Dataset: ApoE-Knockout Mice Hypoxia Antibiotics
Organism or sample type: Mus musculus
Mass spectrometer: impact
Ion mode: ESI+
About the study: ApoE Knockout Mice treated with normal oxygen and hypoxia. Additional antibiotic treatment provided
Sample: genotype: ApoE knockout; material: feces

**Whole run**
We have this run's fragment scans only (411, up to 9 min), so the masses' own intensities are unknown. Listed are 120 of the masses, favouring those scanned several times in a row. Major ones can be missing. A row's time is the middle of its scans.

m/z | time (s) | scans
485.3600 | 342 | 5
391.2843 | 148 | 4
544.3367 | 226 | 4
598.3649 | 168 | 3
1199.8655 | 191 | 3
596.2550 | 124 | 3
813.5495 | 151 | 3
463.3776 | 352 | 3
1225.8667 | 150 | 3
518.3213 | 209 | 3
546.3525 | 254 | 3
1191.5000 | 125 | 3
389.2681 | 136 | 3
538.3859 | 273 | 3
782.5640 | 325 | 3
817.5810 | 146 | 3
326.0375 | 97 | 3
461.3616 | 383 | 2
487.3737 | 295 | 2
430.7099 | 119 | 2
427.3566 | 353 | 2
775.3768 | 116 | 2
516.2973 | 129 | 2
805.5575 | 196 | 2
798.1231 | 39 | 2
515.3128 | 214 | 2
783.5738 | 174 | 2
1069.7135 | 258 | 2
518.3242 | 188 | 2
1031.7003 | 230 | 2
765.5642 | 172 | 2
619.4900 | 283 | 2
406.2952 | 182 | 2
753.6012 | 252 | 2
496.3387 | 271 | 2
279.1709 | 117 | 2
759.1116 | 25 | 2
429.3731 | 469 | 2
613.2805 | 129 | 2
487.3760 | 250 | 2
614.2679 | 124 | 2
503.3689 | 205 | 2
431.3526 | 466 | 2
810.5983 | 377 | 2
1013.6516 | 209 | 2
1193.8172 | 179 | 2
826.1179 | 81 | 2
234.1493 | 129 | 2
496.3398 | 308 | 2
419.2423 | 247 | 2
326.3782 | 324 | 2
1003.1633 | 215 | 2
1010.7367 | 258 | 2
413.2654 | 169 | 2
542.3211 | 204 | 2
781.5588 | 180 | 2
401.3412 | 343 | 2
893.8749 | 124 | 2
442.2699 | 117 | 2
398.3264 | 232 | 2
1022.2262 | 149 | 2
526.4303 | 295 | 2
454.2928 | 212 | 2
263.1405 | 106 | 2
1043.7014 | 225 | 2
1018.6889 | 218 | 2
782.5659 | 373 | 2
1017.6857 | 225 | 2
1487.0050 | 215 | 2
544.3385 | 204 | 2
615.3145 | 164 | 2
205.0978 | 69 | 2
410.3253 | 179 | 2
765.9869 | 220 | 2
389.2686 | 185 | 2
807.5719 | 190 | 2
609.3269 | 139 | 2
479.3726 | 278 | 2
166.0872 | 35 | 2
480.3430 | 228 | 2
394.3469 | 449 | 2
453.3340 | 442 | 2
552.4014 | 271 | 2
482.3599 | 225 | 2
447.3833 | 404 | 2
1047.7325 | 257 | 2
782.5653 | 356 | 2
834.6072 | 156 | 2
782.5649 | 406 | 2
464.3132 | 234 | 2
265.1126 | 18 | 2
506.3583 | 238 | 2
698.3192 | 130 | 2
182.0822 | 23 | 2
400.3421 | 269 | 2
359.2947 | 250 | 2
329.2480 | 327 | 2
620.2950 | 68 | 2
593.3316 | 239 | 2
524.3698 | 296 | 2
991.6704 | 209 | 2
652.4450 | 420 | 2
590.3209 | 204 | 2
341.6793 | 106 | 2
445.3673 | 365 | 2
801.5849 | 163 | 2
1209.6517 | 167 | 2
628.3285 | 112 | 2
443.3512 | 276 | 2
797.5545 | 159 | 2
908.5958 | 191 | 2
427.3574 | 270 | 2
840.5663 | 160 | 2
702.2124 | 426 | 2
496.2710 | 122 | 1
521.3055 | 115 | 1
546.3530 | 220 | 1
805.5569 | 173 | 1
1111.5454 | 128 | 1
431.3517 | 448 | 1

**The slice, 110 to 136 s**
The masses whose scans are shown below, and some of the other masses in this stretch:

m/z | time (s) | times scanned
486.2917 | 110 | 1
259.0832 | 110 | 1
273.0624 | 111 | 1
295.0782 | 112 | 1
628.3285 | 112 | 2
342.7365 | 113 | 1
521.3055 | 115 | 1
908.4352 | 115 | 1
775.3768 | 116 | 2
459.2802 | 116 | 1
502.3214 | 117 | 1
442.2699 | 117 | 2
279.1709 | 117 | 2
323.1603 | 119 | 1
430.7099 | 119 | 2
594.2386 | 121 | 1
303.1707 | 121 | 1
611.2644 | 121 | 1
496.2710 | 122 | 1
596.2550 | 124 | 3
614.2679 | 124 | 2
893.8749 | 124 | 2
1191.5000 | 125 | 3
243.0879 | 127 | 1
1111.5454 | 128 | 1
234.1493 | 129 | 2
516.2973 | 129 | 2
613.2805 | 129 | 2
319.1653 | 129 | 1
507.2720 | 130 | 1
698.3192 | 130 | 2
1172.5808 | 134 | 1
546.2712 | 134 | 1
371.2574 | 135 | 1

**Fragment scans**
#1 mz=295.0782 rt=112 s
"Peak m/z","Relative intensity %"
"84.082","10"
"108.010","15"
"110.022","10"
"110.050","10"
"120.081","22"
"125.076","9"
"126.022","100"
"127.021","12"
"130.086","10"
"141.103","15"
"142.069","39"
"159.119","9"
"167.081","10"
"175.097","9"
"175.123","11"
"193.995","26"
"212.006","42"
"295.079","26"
Ion C10H19N2O4S2+, likely [M+H]+ of C10H18N2O4S2; structure open. A better scan would help confirm this. (p = 0.72).
Possible structures for C10H18N2O4S2 [M+H]+ (probability):
CCC(C)C1=NC(C(=O)NCCS(=O)(=O)O)CS1, p=0.34
something else, p=0.66

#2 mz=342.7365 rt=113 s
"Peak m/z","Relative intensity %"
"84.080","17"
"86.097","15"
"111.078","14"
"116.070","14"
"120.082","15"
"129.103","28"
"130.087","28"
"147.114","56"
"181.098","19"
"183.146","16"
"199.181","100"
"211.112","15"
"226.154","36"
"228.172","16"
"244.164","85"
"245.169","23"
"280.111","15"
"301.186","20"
Low-mass fragments fit 130.087 C6H12NO2+, 129.103 C6H13N2O+, 120.082 C8H10N+, 116.070 C5H10NO2+, 86.097 C5H12N+. Commonly read as 120.082 (phenylalanine immonium), 86.097 (leucine or isoleucine immonium), though other structures fit.

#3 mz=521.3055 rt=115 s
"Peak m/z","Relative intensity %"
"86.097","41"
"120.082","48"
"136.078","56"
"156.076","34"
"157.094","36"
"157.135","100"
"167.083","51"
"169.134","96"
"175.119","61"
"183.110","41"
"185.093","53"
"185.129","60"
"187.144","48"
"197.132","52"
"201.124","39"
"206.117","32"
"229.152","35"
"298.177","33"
Low-mass fragments fit 169.134 C9H17N2O+, 86.097 C5H12N+. Commonly read as 86.097 (leucine or isoleucine immonium), though other structures fit.

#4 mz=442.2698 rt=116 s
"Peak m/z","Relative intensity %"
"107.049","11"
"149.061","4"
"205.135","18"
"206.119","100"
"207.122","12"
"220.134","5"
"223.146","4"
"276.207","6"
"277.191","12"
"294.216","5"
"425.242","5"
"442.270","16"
Ion C25H36N3O4+, likely [M+H]+ of C25H35N3O4; structure open. (p = 0.88).
Possible structures for C25H35N3O4 [M+H]+ (probability):
NCCCCN(CCCNC(=O)CCc1ccc(O)cc1)C(=O)CCc1ccc(O)cc1 (in silico), p=0.11
O=C(CCc1ccc(O)cc1)NCCCCNCCCNC(=O)CCc1ccc(O)cc1 (in silico), p=0.05
something else, p=0.84

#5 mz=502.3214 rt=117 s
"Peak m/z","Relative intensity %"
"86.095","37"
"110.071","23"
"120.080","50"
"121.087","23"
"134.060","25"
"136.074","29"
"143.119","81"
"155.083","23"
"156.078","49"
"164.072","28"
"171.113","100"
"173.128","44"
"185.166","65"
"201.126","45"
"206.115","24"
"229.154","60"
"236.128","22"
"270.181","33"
Tentative composition C23H44N5O7+. A better scan would help confirm this. (p = 0.72)

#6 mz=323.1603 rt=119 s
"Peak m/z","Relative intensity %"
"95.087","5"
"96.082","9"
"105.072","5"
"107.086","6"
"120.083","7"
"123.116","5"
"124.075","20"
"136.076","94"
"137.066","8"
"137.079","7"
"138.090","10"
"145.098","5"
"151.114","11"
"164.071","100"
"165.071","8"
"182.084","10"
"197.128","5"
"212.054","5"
Ion C16H23N2O5+, likely [M+H]+ of C16H22N2O5; structure open. A better scan would help confirm this. (p = 0.72)

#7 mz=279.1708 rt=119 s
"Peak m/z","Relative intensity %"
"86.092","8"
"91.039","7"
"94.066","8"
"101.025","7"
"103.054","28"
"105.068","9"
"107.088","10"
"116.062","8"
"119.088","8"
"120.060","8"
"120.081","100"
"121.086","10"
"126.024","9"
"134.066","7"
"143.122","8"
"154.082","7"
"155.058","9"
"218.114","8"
Tentative composition C15H23N2O3+. (p = 0.52)

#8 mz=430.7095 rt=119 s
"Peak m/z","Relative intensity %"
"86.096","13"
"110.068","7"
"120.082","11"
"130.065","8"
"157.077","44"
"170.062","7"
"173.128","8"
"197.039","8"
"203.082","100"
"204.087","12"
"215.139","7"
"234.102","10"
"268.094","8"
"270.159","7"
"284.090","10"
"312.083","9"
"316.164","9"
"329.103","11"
Low-mass fragments fit 157.077 C10H9N2+, 130.065 C9H8N+, 120.082 C8H10N+, 86.096 C5H12N+.

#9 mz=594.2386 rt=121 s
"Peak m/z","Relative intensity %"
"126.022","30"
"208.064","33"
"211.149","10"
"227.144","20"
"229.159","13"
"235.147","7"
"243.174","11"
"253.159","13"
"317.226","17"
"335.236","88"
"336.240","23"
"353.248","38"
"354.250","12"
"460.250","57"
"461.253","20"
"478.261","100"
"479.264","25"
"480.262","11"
Ion C26H44NO10S2+, likely [M+H]+ of C26H43NO10S2; structure open. (p = 0.86).
Possible structures for C26H43NO10S2 [M+H]+ (probability):
CC(CCC(=O)NCCS(=O)(=O)O)C1CCC2C3C(=O)CC4CC(OS(=O)(=O)O)CCC4(C)C3CC(O)C12C (in silico), p=0.04
CC(CCC(=O)NCCS(=O)(=O)O)C1CCC2C3C(OS(=O)(=O)O)CC4CC(=O)CCC4(C)C3CC(O)C12C (in silico), p=0.03
CC(CCC(=O)NCCS(=O)(=O)O)C1CCC2C3C(O)CC4CC(=O)CCC4(C)C3CC(OS(=O)(=O)O)C12C (in silico), p=0.03
something else, p=0.90

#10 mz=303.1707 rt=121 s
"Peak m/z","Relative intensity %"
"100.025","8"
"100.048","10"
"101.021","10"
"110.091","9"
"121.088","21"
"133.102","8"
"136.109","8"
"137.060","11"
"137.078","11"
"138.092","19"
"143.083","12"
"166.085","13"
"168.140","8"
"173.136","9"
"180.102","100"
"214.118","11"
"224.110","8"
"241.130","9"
Ion C17H23N2O3+, likely [M+H]+ of C17H22N2O3; structure open. A better scan would help confirm this. (p = 0.78)

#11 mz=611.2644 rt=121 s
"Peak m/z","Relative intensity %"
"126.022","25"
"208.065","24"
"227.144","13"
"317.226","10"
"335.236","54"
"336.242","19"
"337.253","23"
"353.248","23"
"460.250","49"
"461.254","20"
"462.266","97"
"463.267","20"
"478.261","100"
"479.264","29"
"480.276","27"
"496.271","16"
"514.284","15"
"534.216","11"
Appears at about the same time as scan 9, and together they fit one molecule, C26H43NO10S2, as [M+H]+ there and [M+NH4]+ here. The ion is then C26H47N2O10S2+.

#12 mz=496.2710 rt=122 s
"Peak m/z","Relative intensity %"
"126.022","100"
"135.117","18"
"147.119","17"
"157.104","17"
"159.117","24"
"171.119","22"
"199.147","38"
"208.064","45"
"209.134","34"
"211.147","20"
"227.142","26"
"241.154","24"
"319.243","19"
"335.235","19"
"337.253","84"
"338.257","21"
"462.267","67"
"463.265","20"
Ion C26H42NO6S+, likely [M+H-H2O]+ of C26H43NO7S; structure open. (p = 0.75).
Possible structures (probability):
CC(CCC(=O)NCCS(=O)(=O)O)C1CCC2C3=CCC4CC(O)CCC4(C)C3=CC(O)C21C as [M+H]+ (in silico), p=0.10
CC(CCC(=O)NCCS(=O)(=O)O)C1CCC2C3C(O)CC4CC(=O)CCC4(C)C3CC(O)C12C as [M+H-H2O]+, p=0.09
something else, p=0.81

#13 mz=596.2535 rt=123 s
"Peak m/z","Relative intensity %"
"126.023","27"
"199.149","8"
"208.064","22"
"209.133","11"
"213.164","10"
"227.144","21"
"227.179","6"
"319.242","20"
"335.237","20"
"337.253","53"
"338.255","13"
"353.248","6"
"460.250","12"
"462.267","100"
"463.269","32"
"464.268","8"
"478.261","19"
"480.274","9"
[M+H]+ of C26H45NO10S2; a weak lead is 3-Sulfocholyltaurine, CC(CCC(=O)NCCS(=O)(=O)O)C1CCC2C3C(O)CC4CC(OS(=O)(=O)O)CCC4(C)C3CC(O)C12C or something close to it. (p = 0.52). Class: Steroids and steroid derivatives.
Possible structures for C26H45NO10S2 [M+H]+ (probability):
3-Sulfocholyltaurine, CC(CCC(=O)NCCS(=O)(=O)O)C1CCC2C3C(O)CC4CC(OS(=O)(=O)O)CCC4(C)C3CC(O)C12C, p=0.40
CC(CCC(=O)NCCS(=O)(=O)O)C1CCC2C3C(OS(=O)(=O)O)CC4CC(O)CCC4(C)C3CC(O)C12C, p=0.13
CC(CCC(=O)NCCS(=O)(=O)O)C1CCC2C3C(OS(=O)(=O)O)C(O)C4CC(O)CCC4(C)C3CCC12C, p=0.06
something else, p=0.41

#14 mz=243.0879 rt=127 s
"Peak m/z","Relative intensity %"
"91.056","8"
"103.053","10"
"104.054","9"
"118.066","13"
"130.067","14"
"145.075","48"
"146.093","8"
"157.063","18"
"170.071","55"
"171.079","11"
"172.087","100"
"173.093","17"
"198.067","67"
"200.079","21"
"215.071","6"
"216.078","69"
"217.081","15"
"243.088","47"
Losses from the precursor: HCN to 216.078, CH3NO to 198.067. [M+H]+ of C12H10N4O2, probably lumichrome, Cc1cc2nc3[nH]c(=O)[nH]c(=O)c3nc2cc1C. A better scan would help confirm this. (p = 0.83).
Possible structures for C12H10N4O2 [M+H]+ (probability):
lumichrome, Cc1cc2nc3[nH]c(=O)[nH]c(=O)c3nc2cc1C, p=0.83
something else, p=0.17

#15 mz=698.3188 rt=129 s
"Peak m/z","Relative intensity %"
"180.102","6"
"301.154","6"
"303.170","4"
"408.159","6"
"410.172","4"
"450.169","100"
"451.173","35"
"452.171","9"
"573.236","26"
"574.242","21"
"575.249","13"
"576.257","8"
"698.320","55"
Ion C35H48N5O8S+, likely [M+H]+ of C35H47N5O8S; structure open. (p = 0.74).
Possible structures for C35H47N5O8S [M+H]+ (probability):
C=CC1=C(C)C(Cc2[nH]c(Cc3[nH]c(CC4NC(=O)C(CC)=C4C)c(C)c3CCC(=O)O)c(CCC(=O)NCCS(=O)(=O)O)c2C)NC1=O (in silico), p=0.15
something else, p=0.85

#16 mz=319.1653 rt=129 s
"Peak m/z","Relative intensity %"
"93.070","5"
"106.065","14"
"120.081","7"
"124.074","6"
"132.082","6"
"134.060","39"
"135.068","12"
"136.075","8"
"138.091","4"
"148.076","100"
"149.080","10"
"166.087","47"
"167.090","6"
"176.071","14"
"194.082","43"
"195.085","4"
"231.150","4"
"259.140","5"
Ion C17H23N2O4+, likely [M+H]+ of C17H22N2O4; structure open. (p = 0.86)

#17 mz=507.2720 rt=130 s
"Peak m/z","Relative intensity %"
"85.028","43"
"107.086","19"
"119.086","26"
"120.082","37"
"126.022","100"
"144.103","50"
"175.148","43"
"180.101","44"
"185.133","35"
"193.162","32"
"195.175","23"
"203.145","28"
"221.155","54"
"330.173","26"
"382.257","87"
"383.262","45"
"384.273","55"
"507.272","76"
Ion C23H43N2O8S+, likely [M+H]+ of C23H42N2O8S; structure open. A better scan would help confirm this. (p = 0.72)

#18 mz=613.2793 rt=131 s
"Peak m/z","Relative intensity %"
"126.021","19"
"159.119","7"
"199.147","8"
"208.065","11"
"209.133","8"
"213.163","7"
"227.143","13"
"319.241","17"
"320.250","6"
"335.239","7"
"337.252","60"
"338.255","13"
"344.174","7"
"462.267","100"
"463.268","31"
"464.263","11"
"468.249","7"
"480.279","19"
[M+NH4]+ of C26H45NO10S2; a weak lead is 3-Sulfocholyltaurine, CC(CCC(=O)NCCS(=O)(=O)O)C1CCC2C3C(O)CC4CC(OS(=O)(=O)O)CCC4(C)C3CC(O)C12C or something close to it. (p = 0.52). Class: Steroids and steroid derivatives.
Possible structures for C26H45NO10S2 [M+NH4]+ (probability):
3-Sulfocholyltaurine, CC(CCC(=O)NCCS(=O)(=O)O)C1CCC2C3C(O)CC4CC(OS(=O)(=O)O)CCC4(C)C3CC(O)C12C, p=0.28
CC(CCC(=O)NCCS(=O)(=O)O)C1CCC2C3C(OS(=O)(=O)O)CC4CC(O)CCC4(C)C3CC(O)C12C, p=0.14
CC(CCC(=O)NCCS(=O)(=O)O)C1CCC2C3C(O)CC4CC(O)CCC4(C)C3CC(OS(=O)(=O)O)C12C (in silico), p=0.03
something else, p=0.55

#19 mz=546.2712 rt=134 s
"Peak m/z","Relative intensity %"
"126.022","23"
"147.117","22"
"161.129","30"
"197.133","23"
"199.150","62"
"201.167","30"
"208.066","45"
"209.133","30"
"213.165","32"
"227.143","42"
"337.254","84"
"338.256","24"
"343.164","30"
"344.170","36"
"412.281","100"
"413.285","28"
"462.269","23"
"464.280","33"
Tentative composition C26H44NO9S+. (p = 0.79).
Possible structures (probability):
CC(CCC(=O)NCC(=O)O)C1CCC2C3C(OS(=O)(=O)O)CC4CC(O)CCC4(C)C3CC(O)C12C as [M+H]+, p=0.23
CC(CCC(=O)NCC(=O)O)C1CCC2C3C(O)CC4CC(OS(=O)(=O)O)CCC4(C)C3CC(O)C12C as [M+H]+, p=0.20
CC(=O)OC1CC2C(C(=O)CC3CC(OS(=O)(=O)O)CCC32C)C2CCC(C(C)CCC(=O)O)C12C as [M+NH4]+, p=0.05
Cholane glycine derivative, CC(CCC(=O)NCC(=O)O)C1CCC2C3C(O)CC4CC(O)CCC4(C)C3CC(OS(=O)(=O)O)C12C as [M+H]+, p=0.04
something else, p=0.48

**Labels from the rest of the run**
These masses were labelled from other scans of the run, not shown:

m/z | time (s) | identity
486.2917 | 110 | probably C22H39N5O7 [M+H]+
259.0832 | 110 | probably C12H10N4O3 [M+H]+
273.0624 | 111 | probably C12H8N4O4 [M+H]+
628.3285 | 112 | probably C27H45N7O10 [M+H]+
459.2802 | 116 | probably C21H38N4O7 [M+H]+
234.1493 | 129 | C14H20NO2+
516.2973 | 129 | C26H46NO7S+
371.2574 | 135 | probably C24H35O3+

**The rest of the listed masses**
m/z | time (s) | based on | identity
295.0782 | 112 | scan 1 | probably C10H18N2O4S2 [M+H]+
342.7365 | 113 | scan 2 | not assigned
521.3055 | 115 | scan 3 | not assigned
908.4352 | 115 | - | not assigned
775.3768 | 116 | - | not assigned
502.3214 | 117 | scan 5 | tentatively C23H44N5O7+
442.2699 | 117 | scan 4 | probably C25H35N3O4 [M+H]+
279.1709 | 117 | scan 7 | tentatively C15H23N2O3+
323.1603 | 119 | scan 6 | probably C16H22N2O5 [M+H]+
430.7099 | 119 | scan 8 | not assigned
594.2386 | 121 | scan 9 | probably C26H43NO10S2 [M+H]+
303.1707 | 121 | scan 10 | probably C17H22N2O3 [M+H]+
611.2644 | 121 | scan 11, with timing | probably [M+NH4]+ of the molecule that gives 594.2386 (C26H43NO10S2)
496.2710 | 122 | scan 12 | probably C26H43NO7S [M+H-H2O]+
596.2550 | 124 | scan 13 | tentatively 3-Sulfocholyltaurine or an isomer, C26H45NO10S2 [M+H]+
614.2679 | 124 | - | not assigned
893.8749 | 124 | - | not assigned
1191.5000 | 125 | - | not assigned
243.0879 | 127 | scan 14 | likely lumichrome, C12H10N4O2 [M+H]+
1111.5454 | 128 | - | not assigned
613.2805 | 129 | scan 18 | tentatively 3-Sulfocholyltaurine or an isomer, C26H45NO10S2 [M+NH4]+
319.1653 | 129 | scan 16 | probably C17H22N2O4 [M+H]+
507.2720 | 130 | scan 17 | probably C23H42N2O8S [M+H]+
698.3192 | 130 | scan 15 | probably C35H47N5O8S [M+H]+
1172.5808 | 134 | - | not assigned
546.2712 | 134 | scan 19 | tentatively C26H44NO9S+

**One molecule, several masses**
- At 121 s, 2 masses probably come from one molecule, C26H43NO10S2: 594.2386 [M+H]+ and 611.2644 [M+NH4]+.